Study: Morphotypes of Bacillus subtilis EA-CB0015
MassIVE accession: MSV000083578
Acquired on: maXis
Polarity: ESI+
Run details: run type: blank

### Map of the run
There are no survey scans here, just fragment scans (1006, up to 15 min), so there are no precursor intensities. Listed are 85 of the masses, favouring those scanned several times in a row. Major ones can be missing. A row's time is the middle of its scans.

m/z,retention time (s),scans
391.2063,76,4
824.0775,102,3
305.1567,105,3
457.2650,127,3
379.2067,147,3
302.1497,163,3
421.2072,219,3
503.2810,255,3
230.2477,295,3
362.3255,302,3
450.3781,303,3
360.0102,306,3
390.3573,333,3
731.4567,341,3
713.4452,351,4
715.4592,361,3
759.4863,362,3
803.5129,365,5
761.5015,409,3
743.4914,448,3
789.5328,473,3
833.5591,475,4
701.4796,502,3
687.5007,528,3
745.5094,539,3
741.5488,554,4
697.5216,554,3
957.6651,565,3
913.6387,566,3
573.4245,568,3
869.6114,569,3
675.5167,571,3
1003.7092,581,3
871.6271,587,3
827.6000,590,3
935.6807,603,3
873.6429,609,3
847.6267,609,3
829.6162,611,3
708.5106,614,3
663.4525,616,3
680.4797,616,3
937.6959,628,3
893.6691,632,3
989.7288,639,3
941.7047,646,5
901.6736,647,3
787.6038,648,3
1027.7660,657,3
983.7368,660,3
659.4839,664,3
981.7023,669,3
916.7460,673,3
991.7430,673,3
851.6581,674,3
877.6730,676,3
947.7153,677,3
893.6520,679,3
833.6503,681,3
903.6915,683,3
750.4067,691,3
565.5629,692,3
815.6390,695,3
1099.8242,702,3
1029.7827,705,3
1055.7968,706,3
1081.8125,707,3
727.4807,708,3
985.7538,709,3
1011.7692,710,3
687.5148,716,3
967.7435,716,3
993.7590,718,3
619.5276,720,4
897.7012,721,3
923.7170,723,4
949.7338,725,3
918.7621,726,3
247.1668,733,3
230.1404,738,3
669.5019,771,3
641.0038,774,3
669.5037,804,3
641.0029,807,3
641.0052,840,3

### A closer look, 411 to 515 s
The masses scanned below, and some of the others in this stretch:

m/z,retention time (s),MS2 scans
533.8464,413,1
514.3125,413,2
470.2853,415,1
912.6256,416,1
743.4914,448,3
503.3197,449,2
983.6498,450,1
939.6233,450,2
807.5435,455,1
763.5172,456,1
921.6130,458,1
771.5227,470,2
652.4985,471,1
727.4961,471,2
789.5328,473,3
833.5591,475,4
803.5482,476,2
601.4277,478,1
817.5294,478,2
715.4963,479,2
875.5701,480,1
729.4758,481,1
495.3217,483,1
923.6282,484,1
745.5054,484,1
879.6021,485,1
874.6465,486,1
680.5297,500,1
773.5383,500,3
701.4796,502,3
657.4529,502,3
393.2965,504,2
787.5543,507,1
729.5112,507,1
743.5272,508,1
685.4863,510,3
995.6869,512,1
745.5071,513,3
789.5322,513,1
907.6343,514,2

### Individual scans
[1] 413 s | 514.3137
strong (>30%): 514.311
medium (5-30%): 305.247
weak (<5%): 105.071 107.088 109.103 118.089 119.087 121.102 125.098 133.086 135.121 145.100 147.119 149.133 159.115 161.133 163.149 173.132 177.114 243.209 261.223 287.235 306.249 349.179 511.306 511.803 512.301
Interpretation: Small ions: 161.133 C12H17+, 149.133 C11H17+, 121.102 C9H13+.

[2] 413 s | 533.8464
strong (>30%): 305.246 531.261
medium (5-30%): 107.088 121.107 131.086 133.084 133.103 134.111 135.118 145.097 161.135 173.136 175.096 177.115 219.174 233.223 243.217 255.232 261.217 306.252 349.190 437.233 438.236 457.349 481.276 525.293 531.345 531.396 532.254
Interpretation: Small ions: 145.097 C6H13N2O2+, 135.118 C10H15+, 131.086 C10H11+.

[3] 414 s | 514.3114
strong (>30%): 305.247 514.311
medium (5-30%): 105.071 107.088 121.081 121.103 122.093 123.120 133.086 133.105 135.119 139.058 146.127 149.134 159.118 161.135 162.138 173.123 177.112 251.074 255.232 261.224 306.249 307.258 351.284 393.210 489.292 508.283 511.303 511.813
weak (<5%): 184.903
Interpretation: Small ions: 159.118 C12H15+, 149.134 C11H17+, 121.103 C9H13+, 105.071 C8H9+.

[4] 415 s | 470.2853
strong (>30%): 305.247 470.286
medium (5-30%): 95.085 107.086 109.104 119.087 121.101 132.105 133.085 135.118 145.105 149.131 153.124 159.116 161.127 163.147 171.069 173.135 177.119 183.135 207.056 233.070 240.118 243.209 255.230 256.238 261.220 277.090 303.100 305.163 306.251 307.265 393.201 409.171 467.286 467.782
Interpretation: Small ions: 135.118 C10H15+, 107.086 C8H11+.

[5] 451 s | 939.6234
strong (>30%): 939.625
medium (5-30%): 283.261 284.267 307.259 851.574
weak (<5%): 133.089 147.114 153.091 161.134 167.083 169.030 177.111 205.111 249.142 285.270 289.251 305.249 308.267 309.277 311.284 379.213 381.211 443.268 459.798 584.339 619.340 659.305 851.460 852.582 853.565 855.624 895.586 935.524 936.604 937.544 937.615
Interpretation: Tentative composition C46H92NaO17+. (p = 0.53).
Peaks: 939.625: precursor; 443.268: C23H39O8+; 307.259: C18H36NaO2+; 305.249: C20H33O2+; 161.134: C12H17+; 153.091: C9H13O2+

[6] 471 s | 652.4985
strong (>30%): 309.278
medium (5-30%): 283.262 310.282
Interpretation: Tentatively CCCCCCCCC=CCCCCCCCC(=O)OCCOCCOCCOCCOCCOCCOCCOCCO or a related isomer (C34H66O10, [M+NH4]+). (p = 0.60). Likely class: Fatty Acyls.
Peaks: 309.278: C20H37O2+; 283.262: C18H35O2+

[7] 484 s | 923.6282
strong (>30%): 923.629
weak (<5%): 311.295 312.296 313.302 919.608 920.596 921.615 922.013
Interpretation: Tentative composition C46H92NaO16+.

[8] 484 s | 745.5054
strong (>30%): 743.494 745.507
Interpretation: Tentative composition C38H75NaO10P+. This scan alone may not settle the call.

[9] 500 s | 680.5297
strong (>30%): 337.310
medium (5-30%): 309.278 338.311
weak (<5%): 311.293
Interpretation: Ion C36H74NO10+, likely [M+NH4]+ of C36H70O10; structure open. (p = 0.82).
Peaks: 337.310: C22H41O2+; 311.293: C20H39O2+; 309.278: C20H37O2+
Ranked candidates for C36H70O10 [M+NH4]+: CCCCCCCCC=CCCCCCCCCCC(=O)OCCOCCOCCOCCOCCOCCOCCOCCO (in silico) (0.15); CC(=CC(=O)OCCOCCOCCOCCOCCOCCOCCOCCO)CCCC(C)CCCC(C)CCCC(C)C (in silico) (0.03); none of these (0.82)

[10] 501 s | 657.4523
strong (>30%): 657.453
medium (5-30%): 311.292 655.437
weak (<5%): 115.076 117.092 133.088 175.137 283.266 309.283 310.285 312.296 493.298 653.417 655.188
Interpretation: Tentative composition C34H66NaO10+. The call may need more than this one scan.

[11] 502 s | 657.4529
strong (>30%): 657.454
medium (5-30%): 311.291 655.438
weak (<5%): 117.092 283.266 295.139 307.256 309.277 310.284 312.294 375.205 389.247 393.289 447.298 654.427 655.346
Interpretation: Tentative composition C34H66NaO10+. The call may need more than this one scan.

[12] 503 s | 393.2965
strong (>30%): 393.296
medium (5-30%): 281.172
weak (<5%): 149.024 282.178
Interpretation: Tentatively Di(2-ethylhexyl) adipate, CCCCC(CC)COC(=O)CCCCC(=O)OCC(CC)CCCC or a related isomer (C22H42O4, [M+Na]+). (p = 0.53). Likely class: Fatty Acyls.
Peaks: 393.296: precursor; 281.172: C14H26NaO4+ loss of C8H16
Ranked candidates for C22H42O4 [M+Na]+: Di(2-ethylhexyl) adipate, CCCCC(CC)COC(=O)CCCCC(=O)OCC(CC)CCCC (0.42); Dioctyl adipate, CCCCCCCCOC(=O)CCCCC(=O)OCCCCCCCC (0.17); bis(6-methylheptyl) hexanedioate, CC(C)CCCCCOC(=O)CCCCC(=O)OCCCCCC(C)C (0.06); dioctan-2-yl hexanedioate, CCCCCCC(C)OC(=O)CCCCC(=O)OC(C)CCCCCC (0.04); none of these (0.31)

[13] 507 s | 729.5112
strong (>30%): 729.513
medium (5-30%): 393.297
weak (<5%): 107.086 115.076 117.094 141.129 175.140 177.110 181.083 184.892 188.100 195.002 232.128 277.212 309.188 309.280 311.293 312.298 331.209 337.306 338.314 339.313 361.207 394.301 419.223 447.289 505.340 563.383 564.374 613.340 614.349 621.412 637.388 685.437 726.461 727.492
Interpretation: Small ions: 141.129 C9H17O+, 107.086 C8H11+.

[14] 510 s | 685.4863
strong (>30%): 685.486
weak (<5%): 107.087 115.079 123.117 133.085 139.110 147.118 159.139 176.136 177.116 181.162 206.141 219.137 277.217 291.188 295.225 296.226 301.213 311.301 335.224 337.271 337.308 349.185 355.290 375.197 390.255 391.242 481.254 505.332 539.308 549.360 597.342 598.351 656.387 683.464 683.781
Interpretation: Small ions: 147.118 C11H15+, 123.117 C9H15+, 107.087 C8H11+.

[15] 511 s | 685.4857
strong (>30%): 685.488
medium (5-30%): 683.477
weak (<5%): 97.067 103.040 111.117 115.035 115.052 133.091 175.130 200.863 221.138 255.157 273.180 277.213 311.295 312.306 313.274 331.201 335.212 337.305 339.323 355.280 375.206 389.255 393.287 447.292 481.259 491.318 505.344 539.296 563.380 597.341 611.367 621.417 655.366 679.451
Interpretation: Small ions: 111.117 C8H15+, 97.067 C6H9O+.

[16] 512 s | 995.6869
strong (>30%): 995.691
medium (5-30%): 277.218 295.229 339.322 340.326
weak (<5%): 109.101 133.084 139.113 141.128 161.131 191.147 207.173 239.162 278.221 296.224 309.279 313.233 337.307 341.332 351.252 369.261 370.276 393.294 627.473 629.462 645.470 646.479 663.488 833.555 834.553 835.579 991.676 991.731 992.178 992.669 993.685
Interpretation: Small ions: 139.113 C9H15O+, 109.101 C8H13+.

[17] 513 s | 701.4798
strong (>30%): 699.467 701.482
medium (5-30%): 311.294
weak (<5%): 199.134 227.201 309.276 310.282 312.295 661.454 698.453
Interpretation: Tentative composition C36H70NaO11+.

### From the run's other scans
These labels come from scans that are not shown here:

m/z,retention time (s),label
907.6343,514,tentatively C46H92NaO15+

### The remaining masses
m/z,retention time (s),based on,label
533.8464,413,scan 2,no label
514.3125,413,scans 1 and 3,no label
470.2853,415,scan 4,no label
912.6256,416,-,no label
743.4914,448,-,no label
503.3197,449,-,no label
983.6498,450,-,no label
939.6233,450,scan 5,tentatively C46H92NaO17+
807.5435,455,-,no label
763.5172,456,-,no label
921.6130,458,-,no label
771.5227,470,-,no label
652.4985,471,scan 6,"tentatively CCCCCCCCC=CCCCCCCCC(=O)OCCOCCOCCOCCOCCOCCOCCOCCO or an isomer, C34H66O10 [M+NH4]+, usually a lab contaminant"
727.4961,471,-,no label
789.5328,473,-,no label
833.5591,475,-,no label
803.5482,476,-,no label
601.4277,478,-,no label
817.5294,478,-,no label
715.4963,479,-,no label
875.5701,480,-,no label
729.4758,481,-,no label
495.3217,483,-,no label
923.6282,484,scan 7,tentatively C46H92NaO16+
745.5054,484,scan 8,tentatively C38H75NaO10P+
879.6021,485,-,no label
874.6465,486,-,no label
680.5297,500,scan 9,probably C36H70O10 [M+NH4]+
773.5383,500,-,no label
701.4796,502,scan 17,tentatively C36H70NaO11+
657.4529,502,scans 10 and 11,tentatively C34H66NaO10+
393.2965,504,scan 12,"tentatively Di(2-ethylhexyl) adipate or an isomer, C22H42O4 [M+Na]+, usually a lab contaminant"
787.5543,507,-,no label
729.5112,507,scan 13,no label
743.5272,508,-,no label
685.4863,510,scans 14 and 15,no label
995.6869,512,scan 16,no label
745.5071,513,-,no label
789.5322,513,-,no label